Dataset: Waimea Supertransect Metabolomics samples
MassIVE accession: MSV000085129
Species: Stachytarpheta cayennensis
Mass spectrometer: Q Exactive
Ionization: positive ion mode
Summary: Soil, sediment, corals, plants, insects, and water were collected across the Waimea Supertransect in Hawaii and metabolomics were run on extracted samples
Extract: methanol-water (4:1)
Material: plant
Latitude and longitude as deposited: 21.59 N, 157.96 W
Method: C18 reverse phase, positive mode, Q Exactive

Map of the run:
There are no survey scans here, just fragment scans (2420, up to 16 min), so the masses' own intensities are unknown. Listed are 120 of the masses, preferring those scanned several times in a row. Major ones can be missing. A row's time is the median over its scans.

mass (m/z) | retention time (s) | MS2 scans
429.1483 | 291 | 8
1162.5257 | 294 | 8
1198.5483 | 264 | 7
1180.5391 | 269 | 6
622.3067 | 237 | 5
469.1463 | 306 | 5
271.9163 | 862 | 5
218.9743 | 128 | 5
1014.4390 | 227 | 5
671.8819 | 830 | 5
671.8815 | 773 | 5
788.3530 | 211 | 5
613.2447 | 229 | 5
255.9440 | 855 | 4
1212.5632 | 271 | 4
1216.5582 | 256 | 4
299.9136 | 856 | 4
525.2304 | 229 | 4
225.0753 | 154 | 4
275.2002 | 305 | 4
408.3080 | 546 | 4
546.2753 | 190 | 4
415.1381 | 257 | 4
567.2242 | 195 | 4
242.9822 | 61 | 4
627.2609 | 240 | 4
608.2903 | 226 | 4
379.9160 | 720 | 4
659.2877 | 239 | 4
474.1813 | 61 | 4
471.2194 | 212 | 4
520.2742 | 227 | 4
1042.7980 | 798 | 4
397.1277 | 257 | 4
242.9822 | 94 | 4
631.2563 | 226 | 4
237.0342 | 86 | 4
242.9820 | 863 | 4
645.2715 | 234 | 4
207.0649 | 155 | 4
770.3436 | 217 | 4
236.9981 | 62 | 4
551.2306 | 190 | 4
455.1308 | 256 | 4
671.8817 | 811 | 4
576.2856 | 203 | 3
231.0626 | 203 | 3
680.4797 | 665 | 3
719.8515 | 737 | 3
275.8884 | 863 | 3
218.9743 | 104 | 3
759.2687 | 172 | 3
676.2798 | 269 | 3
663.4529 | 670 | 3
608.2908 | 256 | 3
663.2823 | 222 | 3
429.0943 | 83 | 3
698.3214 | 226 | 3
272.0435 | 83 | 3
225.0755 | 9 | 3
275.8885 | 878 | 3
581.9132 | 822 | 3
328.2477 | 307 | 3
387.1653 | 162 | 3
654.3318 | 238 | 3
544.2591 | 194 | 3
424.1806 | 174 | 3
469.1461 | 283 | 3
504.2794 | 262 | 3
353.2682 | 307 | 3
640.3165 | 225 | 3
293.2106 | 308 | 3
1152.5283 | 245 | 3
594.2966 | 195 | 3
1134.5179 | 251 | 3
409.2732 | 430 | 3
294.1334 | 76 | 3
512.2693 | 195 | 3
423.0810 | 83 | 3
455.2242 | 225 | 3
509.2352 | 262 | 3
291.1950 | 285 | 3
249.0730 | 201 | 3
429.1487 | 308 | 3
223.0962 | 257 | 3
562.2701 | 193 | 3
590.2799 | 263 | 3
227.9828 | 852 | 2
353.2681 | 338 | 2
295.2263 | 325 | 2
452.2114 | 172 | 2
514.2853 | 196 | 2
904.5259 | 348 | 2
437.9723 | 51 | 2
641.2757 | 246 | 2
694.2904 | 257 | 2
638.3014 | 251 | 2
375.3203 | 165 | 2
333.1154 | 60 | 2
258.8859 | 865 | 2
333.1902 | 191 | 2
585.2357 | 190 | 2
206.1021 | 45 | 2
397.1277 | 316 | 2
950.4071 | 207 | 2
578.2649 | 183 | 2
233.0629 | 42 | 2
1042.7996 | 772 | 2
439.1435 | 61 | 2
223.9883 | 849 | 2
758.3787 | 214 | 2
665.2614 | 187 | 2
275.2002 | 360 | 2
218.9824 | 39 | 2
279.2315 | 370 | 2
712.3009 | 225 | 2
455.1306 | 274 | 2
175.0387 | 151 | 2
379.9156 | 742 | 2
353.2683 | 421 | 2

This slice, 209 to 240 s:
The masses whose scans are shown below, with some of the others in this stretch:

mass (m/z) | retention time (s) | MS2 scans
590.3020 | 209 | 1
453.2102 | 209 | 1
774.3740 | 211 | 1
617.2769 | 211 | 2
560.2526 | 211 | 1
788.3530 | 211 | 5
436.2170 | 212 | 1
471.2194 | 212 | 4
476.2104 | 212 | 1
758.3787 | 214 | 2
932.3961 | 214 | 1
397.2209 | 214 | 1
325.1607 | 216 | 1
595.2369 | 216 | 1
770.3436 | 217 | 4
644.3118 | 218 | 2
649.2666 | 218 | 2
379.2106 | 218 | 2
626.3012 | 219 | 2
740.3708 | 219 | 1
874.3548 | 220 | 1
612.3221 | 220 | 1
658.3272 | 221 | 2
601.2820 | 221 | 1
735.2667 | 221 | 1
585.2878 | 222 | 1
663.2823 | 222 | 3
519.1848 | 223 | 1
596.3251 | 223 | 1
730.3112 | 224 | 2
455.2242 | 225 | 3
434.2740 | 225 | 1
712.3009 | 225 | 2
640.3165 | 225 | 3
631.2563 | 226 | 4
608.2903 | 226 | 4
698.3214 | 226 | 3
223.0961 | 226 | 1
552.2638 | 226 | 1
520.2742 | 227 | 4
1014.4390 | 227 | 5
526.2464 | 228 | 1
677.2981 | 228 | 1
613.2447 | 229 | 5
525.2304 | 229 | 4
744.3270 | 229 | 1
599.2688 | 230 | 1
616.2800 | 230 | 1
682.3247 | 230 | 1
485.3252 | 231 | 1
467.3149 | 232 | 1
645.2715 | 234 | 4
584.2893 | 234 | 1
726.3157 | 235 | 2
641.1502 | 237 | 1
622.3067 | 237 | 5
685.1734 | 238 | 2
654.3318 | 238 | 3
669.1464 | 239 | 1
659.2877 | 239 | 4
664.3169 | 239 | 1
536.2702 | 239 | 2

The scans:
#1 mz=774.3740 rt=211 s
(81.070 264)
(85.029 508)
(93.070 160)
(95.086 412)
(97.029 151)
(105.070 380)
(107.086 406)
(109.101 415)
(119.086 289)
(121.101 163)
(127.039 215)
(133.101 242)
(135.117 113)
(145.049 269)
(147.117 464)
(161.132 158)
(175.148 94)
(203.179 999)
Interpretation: Low-mass fragments fit 147.117 C11H15+, 145.049 C6H9O4+, 135.117 C10H15+, 133.101 C10H13+, 127.039 C6H7O3+, 121.101 C9H13+, 119.086 C9H11+, 109.101 C8H13+, 107.086 C8H11+, 105.070 C8H9+, 97.029 C5H5O2+, 95.086 C7H11+, 93.070 C7H9+, 85.029 C4H5O2+, 81.070 C6H9+. No formula scored well. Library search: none.

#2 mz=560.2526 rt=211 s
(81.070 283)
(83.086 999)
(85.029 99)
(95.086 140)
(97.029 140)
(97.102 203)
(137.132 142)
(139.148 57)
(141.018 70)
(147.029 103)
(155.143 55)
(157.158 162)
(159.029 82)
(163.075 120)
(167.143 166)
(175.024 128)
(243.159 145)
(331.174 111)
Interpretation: Low-mass fragments fit 167.143 C11H19O+, 159.029 C6H7O5+, 157.158 C10H21O+, 155.143 C10H19O+, 139.148 C10H19+, 137.132 C10H17+, 97.102 C7H13+, 97.029 C5H5O2+, 95.086 C7H11+, 85.029 C4H5O2+, 83.086 C6H11+, 81.070 C6H9+. Ranked ion formulas (unconfirmed): C22H42NO15+ 0.12; C26H42NO10S+ 0.11. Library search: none.

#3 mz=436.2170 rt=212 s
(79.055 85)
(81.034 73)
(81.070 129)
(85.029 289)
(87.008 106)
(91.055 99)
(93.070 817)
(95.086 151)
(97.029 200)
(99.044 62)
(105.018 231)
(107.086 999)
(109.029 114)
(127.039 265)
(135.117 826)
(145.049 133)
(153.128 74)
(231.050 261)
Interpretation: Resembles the [M+NH4]+ spectrum of 2-(hydroxymethyl)-6-[4-(hydroxymethyl)-1-propan-2-ylcyclohex-3-en-1-yl]oxyoxane-3,4,5-triol (CC(C)C1(OC2OC(CO)C(O)C(O)C2O)CC=C(CO)CC1, m/z 350.2173); the precursor differs by +C3H2O3. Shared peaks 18, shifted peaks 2. That gives C19H30O10 ([M+NH4]+). Treat the relationship as a lead only.
Annotated peaks:
79.055 C6H7+
81.034 C5H5O+
81.070 C6H9+
85.029 C4H5O2+
91.055 C7H7+
93.070 C7H9+
95.086 C7H11+
97.029 C5H5O2+
107.086 C8H11+
127.039 C6H7O3+
135.117 C10H15+
145.049 C6H9O4+
153.128 C10H17O+
231.050 C9H11O7+

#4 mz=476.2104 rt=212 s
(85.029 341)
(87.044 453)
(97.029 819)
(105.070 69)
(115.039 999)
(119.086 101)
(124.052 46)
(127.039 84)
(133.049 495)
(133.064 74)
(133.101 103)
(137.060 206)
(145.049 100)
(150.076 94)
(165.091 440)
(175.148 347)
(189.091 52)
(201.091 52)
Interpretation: Likely formula C21H30O11 ([M+NH4]+, ion C21H34NO11+). Class: Organooxygen compounds.
Chance of each structure for C21H30O11 [M+NH4]+:
2-Methoxy-4-allylphenyl 6-O-apio-furanosyl-glucopyranoside, C=CCc1ccc(OC2OC(COC3OCC(O)(CO)C3O)C(O)C(O)C2O)c(OC)c1: 0.50
Gein, C=CCc1ccc(OC2OC(COC3OCC(O)C(O)C3O)C(O)C(O)C2O)c(OC)c1: 0.04
other: 0.46
Annotated peaks:
85.029 C4H5O2+
87.044 C4H7O2+
97.029 C5H5O2+
105.070 C8H9+
115.039 C5H7O3+
119.086 C9H11+
127.039 C6H7O3+
133.049 C5H9O4+
133.064 C9H9O+
133.101 C10H13+
137.060 C8H9O2+
145.049 C6H9O4+
150.076 C5H12NO4+
165.091 C10H13O2+
175.148 C13H19+
189.091 C12H13O2+
201.091 C13H13O2+

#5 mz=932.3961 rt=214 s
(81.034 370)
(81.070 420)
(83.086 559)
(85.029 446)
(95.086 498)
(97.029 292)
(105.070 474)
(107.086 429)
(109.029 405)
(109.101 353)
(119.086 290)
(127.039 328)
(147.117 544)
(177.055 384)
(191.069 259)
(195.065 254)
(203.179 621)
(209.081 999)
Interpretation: Low-mass fragments fit 147.117 C11H15+, 127.039 C6H7O3+, 119.086 C9H11+, 109.101 C8H13+, 109.029 C6H5O2+, 107.086 C8H11+, 105.070 C8H9+, 97.029 C5H5O2+, 95.086 C7H11+, 85.029 C4H5O2+, 83.086 C6H11+, 81.070 C6H9+, 81.034 C5H5O+. No formula scored well. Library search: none.

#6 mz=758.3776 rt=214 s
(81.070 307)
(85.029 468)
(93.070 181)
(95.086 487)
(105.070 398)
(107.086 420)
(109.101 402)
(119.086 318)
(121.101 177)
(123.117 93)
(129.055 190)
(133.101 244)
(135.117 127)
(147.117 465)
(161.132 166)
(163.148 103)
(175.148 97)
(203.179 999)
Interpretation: Tentative composition C33H60NO18+. This ion alone may not settle the call.
Annotated peaks:
81.070 C6H9+
85.029 C4H5O2+
93.070 C7H9+
95.086 C7H11+
105.070 C8H9+
107.086 C8H11+
109.101 C8H13+
119.086 C9H11+
121.101 C9H13+
123.117 C9H15+
129.055 C6H9O3+
133.101 C10H13+
135.117 C10H15+
147.117 C11H15+
161.132 C12H17+
163.148 C12H19+
175.148 C13H19+
203.179 C15H23+

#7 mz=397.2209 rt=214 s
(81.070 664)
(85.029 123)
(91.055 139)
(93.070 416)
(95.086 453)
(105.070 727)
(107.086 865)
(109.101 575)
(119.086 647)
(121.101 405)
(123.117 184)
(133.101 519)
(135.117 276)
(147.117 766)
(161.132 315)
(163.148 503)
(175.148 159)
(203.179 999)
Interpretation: Composition C21H33O7+; not identified further.
Annotated peaks:
81.070 C6H9+
85.029 C4H5O2+
91.055 C7H7+
93.070 C7H9+
95.086 C7H11+
105.070 C8H9+
107.086 C8H11+
109.101 C8H13+
119.086 C9H11+
121.101 C9H13+
123.117 C9H15+
133.101 C10H13+
135.117 C10H15+
147.117 C11H15+
161.132 C12H17+
163.148 C12H19+
175.148 C13H19+
203.179 C15H23+

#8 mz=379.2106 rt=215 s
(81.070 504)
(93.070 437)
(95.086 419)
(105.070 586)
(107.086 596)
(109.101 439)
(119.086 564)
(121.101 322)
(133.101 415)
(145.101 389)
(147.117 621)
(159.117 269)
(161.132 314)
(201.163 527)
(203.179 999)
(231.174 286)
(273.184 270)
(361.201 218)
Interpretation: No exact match. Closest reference: 3-HYDROXY-4-(SUCCIN-2-YL)-CARYOLANE delta-LACTONE, CC12CCC3C(CC3(C)C)C3(C1)OC(=O)CC(C(=O)O)C3CC2 ([M+H]+ 321.2060), shifted by +58.0055 (+C2H2O2). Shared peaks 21, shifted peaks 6. Likely C21H30O6, observed as [M+H]+. The scaffold is a hypothesis.
Annotated peaks:
81.070 C6H9+
93.070 C7H9+
95.086 C7H11+
105.070 C8H9+
107.086 C8H11+
109.101 C8H13+
119.086 C9H11+
121.101 C9H13+
133.101 C10H13+
145.101 C11H13+
147.117 C11H15+
159.117 C12H15+
161.132 C12H17+
201.163 C15H21+
203.179 C15H23+
273.184 C18H25O2+
361.201 C21H29O5+ (loss of H2O)

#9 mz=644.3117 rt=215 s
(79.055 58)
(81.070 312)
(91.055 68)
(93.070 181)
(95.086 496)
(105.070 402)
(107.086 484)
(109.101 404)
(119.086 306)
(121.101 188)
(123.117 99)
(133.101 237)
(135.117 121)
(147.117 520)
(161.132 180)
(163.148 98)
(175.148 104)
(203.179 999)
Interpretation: Tentative composition C27H50NO16+. This ion alone may not settle the call.
Annotated peaks:
79.055 C6H7+
81.070 C6H9+
91.055 C7H7+
93.070 C7H9+
95.086 C7H11+
105.070 C8H9+
107.086 C8H11+
109.101 C8H13+
119.086 C9H11+
121.101 C9H13+
123.117 C9H15+
133.101 C10H13+
135.117 C10H15+
147.117 C11H15+
161.132 C12H17+
163.148 C12H19+
175.148 C13H19+
203.179 C15H23+

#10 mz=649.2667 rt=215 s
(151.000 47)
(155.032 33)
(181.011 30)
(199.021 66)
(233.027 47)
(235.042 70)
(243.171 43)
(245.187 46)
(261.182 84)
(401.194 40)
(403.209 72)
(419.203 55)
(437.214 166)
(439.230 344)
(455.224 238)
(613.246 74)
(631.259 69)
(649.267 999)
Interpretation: Likely formula C27H46O16 ([M+Na]+, ion C27H46NaO16+).
Annotated peaks:
151.000 C5H4NaO4+
155.032 C5H8NaO4+
181.011 C6H6NaO5+
199.021 C6H8NaO6+
233.027 C6H10NaO8+
245.187 C15H26NaO+
403.209 C21H32NaO6+
419.203 C21H32NaO7+
437.214 C21H34NaO8+
439.230 C21H36NaO8+
455.224 C21H36NaO9+
631.259 C27H44NaO15+ (loss of H2O)
649.267 C27H46NaO16+ precursor

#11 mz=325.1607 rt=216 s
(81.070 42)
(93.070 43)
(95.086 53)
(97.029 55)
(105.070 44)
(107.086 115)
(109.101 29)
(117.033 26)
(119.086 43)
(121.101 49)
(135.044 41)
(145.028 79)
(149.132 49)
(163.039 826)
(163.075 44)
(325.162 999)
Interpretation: Low-mass fragments fit 149.132 C11H17+, 121.101 C9H13+, 119.086 C9H11+, 107.086 C8H11+, 105.070 C8H9+, 97.029 C5H5O2+, 95.086 C7H11+, 93.070 C7H9+, 81.070 C6H9+. Ranked ion formulas (unconfirmed): C15H26NaO6+ 0.10. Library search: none.

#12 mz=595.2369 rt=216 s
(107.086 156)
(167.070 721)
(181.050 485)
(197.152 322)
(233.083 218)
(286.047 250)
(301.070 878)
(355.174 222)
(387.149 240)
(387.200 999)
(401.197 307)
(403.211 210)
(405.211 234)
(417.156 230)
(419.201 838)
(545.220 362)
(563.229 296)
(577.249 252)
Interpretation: Low-mass fragments fit 107.086 C8H11+. No formula scored well. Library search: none.

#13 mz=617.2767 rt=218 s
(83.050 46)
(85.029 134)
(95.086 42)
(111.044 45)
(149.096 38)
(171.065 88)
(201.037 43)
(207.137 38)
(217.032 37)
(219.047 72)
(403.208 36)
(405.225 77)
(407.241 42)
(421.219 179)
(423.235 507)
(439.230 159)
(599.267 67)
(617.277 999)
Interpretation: Likely formula C27H46O14 ([M+Na]+, ion C27H46NaO14+).
Annotated peaks:
83.050 C5H7O+
85.029 C4H5O2+
95.086 C7H11+
111.044 C6H7O2+
149.096 C10H13O+
171.065 C8H11O4+
201.037 C6H10NaO6+
207.137 C13H19O2+
217.032 C6H10NaO7+
219.047 C6H12NaO7+
403.208 C21H32NaO6+
405.225 C21H34NaO6+
407.241 C21H36NaO6+
421.219 C21H34NaO7+
423.235 C21H36NaO7+
439.230 C21H36NaO8+
599.267 C27H44NaO13+ (loss of H2O)
617.277 C27H46NaO14+ precursor

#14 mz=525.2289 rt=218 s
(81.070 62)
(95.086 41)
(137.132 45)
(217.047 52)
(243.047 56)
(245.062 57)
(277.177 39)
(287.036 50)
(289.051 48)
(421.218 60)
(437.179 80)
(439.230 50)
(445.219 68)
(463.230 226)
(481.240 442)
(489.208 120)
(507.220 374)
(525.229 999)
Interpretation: Likely formula C24H38O11 ([M+Na]+, ion C24H38NaO11+).
Annotated peaks:
81.070 C6H9+
95.086 C7H11+
137.132 C10H17+
217.047 C10H10NaO4+
243.047 C8H12NaO7+
245.062 C8H14NaO7+
277.177 C15H26NaO3+
437.179 C20H30NaO9+ (loss of C4H8O2)
439.230 C21H36NaO8+ (loss of C3H2O3)
445.219 C23H34NaO7+ (loss of CH4O4)
463.230 C23H36NaO8+ (loss of CH2O3)
481.240 C23H38NaO9+ (loss of CO2)
507.220 C24H36NaO10+ (loss of H2O)
525.229 C24H38NaO11+ precursor

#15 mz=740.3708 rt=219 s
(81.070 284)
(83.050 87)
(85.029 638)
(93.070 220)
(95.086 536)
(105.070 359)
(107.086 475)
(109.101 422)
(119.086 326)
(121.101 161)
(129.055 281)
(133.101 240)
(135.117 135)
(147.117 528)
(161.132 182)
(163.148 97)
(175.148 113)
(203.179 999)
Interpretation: Low-mass fragments fit 163.148 C12H19+, 161.132 C12H17+, 147.117 C11H15+, 135.117 C10H15+, 133.101 C10H13+, 129.055 C6H9O3+, 121.101 C9H13+, 119.086 C9H11+, 109.101 C8H13+, 107.086 C8H11+, 105.070 C8H9+, 95.086 C7H11+, 93.070 C7H9+, 85.029 C4H5O2+, 83.050 C5H7O+, 81.070 C6H9+. Ranked ion formulas (unconfirmed): C33H58NO17+ 0.13. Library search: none.

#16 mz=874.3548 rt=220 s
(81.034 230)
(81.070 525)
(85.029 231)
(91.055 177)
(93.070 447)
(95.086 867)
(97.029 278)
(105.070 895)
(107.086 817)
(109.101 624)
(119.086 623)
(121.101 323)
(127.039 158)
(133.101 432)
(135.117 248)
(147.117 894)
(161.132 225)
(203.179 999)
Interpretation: Low-mass fragments fit 161.132 C12H17+, 147.117 C11H15+, 135.117 C10H15+, 133.101 C10H13+, 127.039 C6H7O3+, 121.101 C9H13+, 119.086 C9H11+, 109.101 C8H13+, 107.086 C8H11+, 105.070 C8H9+, 97.029 C5H5O2+, 95.086 C7H11+, 93.070 C7H9+, 91.055 C7H7+, 85.029 C4H5O2+, 81.070 C6H9+, 81.034 C5H5O+. No formula scored well. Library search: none.

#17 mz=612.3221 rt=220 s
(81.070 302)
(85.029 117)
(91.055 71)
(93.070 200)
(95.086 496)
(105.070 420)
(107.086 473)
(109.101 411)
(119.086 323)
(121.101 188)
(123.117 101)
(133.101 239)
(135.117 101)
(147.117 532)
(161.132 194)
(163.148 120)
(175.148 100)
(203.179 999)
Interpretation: Likely formula C27H46O14 ([M+NH4]+, ion C27H50NO14+).
Annotated peaks:
81.070 C6H9+
85.029 C4H5O2+
91.055 C7H7+
93.070 C7H9+
95.086 C7H11+
105.070 C8H9+
107.086 C8H11+
109.101 C8H13+
119.086 C9H11+
121.101 C9H13+
123.117 C9H15+
133.101 C10H13+
135.117 C10H15+
147.117 C11H15+
161.132 C12H17+
163.148 C12H19+
175.148 C13H19+
203.179 C15H23+

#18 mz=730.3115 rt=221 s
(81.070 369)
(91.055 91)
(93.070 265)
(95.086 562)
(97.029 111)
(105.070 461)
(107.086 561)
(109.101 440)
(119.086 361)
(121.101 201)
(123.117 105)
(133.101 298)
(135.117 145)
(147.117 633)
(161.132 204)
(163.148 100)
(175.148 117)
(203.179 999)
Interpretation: Best formula C30H48O19 as [M+NH4]+; not identified further.
Annotated peaks:
81.070 C6H9+
91.055 C7H7+
93.070 C7H9+
95.086 C7H11+
97.029 C5H5O2+
105.070 C8H9+
107.086 C8H11+
109.101 C8H13+
119.086 C9H11+
121.101 C9H13+
123.117 C9H15+
133.101 C10H13+
135.117 C10H15+
147.117 C11H15+
161.132 C12H17+
163.148 C12H19+
175.148 C13H19+
203.179 C15H23+

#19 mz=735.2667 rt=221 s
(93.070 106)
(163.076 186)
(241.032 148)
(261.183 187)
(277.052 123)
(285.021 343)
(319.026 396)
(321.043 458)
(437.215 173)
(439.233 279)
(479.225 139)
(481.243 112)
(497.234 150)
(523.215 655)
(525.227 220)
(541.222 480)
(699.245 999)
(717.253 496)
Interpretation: Appears at about the same time as scan 18, and the two masses fit one molecule, C30H48O19, as [M+NH4]+ there and [M+Na]+ here. Without that clue: Neutral losses: 2 H2O to 699.245. Low-mass fragments fit 93.070 C7H9+. No formula scored well. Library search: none.

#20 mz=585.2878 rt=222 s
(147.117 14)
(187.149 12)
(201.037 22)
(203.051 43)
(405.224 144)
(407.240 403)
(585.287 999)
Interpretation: Likely formula C27H46O12 ([M+Na]+, ion C27H46NaO12+). Class: Prenol lipids.
Annotated peaks:
201.037 C6H10NaO6+
405.224 C21H34NaO6+
407.240 C21H36NaO6+
585.287 C27H46NaO12+ precursor

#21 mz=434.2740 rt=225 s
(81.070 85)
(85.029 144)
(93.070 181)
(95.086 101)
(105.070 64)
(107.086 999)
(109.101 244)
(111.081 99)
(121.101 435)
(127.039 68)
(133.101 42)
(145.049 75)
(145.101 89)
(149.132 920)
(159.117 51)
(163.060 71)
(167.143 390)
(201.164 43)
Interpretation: Likely formula C21H36O8 ([M+NH4]+, ion C21H40NO8+). Class: Prenol lipids.
Annotated peaks:
81.070 C6H9+
85.029 C4H5O2+
93.070 C7H9+
95.086 C7H11+
105.070 C8H9+
107.086 C8H11+
109.101 C8H13+
111.081 C7H11O+
121.101 C9H13+
127.039 C6H7O3+
133.101 C10H13+
145.049 C6H9O4+
145.101 C11H13+
149.132 C11H17+
159.117 C12H15+
163.060 C6H11O5+
167.143 C11H19O+
201.164 C15H21+

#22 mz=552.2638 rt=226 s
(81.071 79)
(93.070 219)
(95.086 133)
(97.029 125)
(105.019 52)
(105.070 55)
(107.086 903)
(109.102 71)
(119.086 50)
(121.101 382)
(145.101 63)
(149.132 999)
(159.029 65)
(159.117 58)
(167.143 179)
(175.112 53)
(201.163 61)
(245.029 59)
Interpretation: Tentative composition C24H42NO13+.
Annotated peaks:
81.071 C6H9+
93.070 C7H9+
95.086 C7H11+
97.029 C5H5O2+
105.019 C3H5O4+
105.070 C8H9+
107.086 C8H11+
109.102 C8H13+
119.086 C9H11+
121.101 C9H13+
145.101 C11H13+
149.132 C11H17+
159.029 C6H7O5+
159.117 C12H15+
167.143 C11H19O+
175.112 C12H15O+
201.163 C15H21+
245.029 C9H9O8+

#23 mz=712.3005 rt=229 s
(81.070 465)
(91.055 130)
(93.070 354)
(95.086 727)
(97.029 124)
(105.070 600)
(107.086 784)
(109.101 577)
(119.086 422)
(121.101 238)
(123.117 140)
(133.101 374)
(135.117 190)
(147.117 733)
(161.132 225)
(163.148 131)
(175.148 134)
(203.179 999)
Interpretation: Ranked ion formulas (unconfirmed): C30H50NO18+ 0.75. The first would be C30H46O18 as [M+NH4]+. If C30H50NO18+: assigned ions: 203.179 C15H23+, 175.148 C13H19+, 163.148 C12H19+, 161.132 C12H17+, 147.117 C11H15+, 135.117 C10H15+, 133.101 C10H13+, 123.117 C9H15+, 121.101 C9H13+, 119.086 C9H11+, 109.101 C8H13+, 107.086 C8H11+, 105.070 C8H9+, 97.029 C5H5O2+, 95.086 C7H11+, 93.070 C7H9+, 91.055 C7H7+, 81.070 C6H9+. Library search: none.

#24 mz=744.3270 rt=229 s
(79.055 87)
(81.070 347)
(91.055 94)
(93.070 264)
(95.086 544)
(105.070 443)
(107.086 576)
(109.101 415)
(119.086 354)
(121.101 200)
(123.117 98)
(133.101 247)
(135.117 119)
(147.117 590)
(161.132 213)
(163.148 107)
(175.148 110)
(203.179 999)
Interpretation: Formula C31H50O19 ([M+NH4]+), rings plus double bonds: 7. No structure assigned.
Annotated peaks:
79.055 C6H7+
81.070 C6H9+
91.055 C7H7+
93.070 C7H9+
95.086 C7H11+
105.070 C8H9+
107.086 C8H11+
109.101 C8H13+
119.086 C9H11+
121.101 C9H13+
123.117 C9H15+
133.101 C10H13+
135.117 C10H15+
147.117 C11H15+
161.132 C12H17+
163.148 C12H19+
175.148 C13H19+
203.179 C15H23+

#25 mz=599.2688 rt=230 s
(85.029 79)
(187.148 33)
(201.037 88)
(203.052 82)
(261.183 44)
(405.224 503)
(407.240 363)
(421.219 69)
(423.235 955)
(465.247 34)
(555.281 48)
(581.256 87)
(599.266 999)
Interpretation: Likely formula C27H44O13 ([M+Na]+, ion C27H44NaO13+).
Annotated peaks:
85.029 C4H5O2+
201.037 C6H10NaO6+
203.052 C6H12NaO6+
261.183 C15H26NaO2+
405.224 C21H34NaO6+
407.240 C21H36NaO6+
423.235 C21H36NaO7+
581.256 C27H42NaO12+ (loss of H2O)
599.266 C27H44NaO13+ precursor

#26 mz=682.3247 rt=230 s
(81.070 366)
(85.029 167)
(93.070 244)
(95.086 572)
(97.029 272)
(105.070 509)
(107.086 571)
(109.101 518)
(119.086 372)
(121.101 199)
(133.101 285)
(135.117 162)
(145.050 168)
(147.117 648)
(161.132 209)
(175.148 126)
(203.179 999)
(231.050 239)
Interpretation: Likely formula C30H48O16 ([M+NH4]+, ion C30H52NO16+).
Annotated peaks:
81.070 C6H9+
85.029 C4H5O2+
93.070 C7H9+
95.086 C7H11+
97.029 C5H5O2+
105.070 C8H9+
107.086 C8H11+
109.101 C8H13+
119.086 C9H11+
121.101 C9H13+
133.101 C10H13+
135.117 C10H15+
145.050 C6H9O4+
147.117 C11H15+
161.132 C12H17+
175.148 C13H19+
203.179 C15H23+
231.050 C9H11O7+

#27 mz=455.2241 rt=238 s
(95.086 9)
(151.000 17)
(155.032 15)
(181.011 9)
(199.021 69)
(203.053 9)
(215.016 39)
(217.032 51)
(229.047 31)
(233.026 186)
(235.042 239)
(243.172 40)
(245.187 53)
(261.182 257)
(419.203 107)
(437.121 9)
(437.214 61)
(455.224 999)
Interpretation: Likely formula C21H36O9 ([M+Na]+, ion C21H36NaO9+).
Annotated peaks:
151.000 C5H4NaO4+
155.032 C5H8NaO4+
199.021 C6H8NaO6+
215.016 C6H8NaO7+
217.032 C6H10NaO7+
233.026 C6H10NaO8+
235.042 C6H12NaO8+
243.172 C15H24NaO+
245.187 C15H26NaO+
261.182 C15H26NaO2+
437.214 C21H34NaO8+ (loss of H2O)
455.224 C21H36NaO9+ precursor

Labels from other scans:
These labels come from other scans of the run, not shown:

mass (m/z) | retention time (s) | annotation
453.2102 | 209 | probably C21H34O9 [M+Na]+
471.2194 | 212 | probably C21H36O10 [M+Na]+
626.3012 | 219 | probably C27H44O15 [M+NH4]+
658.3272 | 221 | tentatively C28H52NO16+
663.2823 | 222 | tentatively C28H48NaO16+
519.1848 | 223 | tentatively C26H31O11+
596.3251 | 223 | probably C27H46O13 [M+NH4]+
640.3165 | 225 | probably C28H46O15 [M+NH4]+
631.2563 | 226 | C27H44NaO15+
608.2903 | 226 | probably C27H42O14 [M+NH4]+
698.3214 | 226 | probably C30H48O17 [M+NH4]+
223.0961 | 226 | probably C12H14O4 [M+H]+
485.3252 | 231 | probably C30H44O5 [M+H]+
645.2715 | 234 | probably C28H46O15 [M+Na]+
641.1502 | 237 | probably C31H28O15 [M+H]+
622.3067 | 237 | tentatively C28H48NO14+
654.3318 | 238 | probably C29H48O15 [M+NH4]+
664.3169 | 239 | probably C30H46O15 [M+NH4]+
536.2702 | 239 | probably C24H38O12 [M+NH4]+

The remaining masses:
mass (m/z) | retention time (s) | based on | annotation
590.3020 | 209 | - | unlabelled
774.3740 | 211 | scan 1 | unlabelled
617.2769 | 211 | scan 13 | probably C27H46O14 [M+Na]+
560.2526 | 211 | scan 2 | unlabelled
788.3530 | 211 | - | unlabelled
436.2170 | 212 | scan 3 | probably C19H30O10 [M+NH4]+
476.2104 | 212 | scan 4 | probably C21H30O11 [M+NH4]+
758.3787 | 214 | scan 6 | tentatively C33H60NO18+
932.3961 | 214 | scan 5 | unlabelled
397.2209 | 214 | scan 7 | C21H33O7+
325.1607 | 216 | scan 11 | unlabelled
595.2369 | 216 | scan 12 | unlabelled
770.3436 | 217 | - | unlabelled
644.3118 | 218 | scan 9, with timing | probably [M+NH4]+ of the molecule that gives 649.2666 (C27H46O16)
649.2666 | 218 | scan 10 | probably C27H46O16 [M+Na]+
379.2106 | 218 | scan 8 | probably C21H30O6 [M+H]+
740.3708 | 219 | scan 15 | unlabelled
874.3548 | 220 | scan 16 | unlabelled
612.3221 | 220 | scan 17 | probably C27H46O14 [M+NH4]+
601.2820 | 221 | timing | probably [M+Na]+ of the molecule that gives 596.3251 (C27H46O13)
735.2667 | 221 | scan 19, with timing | probably [M+Na]+ of the molecule that gives 730.3112 (C30H48O19)
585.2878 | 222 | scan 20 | probably C27H46O12 [M+Na]+
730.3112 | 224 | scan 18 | probably C30H48O19 [M+NH4]+
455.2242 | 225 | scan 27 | probably C21H36O9 [M+Na]+
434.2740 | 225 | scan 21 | probably C21H36O8 [M+NH4]+
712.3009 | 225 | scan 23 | unlabelled
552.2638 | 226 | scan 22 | tentatively C24H42NO13+
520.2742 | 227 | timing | probably [M+NH4]+ of the molecule that gives 525.2304 (C24H38O11)
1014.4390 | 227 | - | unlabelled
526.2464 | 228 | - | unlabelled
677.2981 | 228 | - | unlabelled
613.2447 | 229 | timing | probably [M+Na]+ of the molecule that gives 608.2903 (C27H42O14)
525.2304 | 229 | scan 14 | probably C24H38O11 [M+Na]+
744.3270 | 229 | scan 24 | probably C31H50O19 [M+NH4]+
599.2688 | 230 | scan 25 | probably C27H44O13 [M+Na]+
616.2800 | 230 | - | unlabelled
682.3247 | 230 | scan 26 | probably C30H48O16 [M+NH4]+
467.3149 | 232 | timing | probably [M+H-H2O]+ of the molecule that gives 485.3252 (C30H44O5)
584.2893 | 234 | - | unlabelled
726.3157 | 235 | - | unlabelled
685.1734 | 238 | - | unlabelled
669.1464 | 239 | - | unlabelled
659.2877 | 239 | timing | probably [M+Na]+ of the molecule that gives 654.3318 (C29H48O15)

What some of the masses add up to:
- At 218 s, 2 masses probably come from one molecule, C27H46O16: 649.2666 [M+Na]+ and 644.3118 [M+NH4]+.
- At 223 s, 2 masses probably come from one molecule, C27H46O13: 596.3251 [M+NH4]+ and 601.2820 [M+Na]+.
- At 224 s, 2 masses probably come from one molecule, C30H48O19: 730.3112 [M+NH4]+ and 735.2667 [M+Na]+.
- At 226 s, 2 masses probably come from one molecule, C27H42O14: 608.2903 [M+NH4]+ and 613.2447 [M+Na]+.
- At 229 s, 2 masses probably come from one molecule, C24H38O11: 525.2304 [M+Na]+ and 520.2742 [M+NH4]+.
- At 231 s, 2 masses probably come from one molecule, C30H44O5: 485.3252 [M+H]+ and 467.3149 [M+H-H2O]+.
- At 238 s, 2 masses probably come from one molecule, C29H48O15: 654.3318 [M+NH4]+ and 659.2877 [M+Na]+.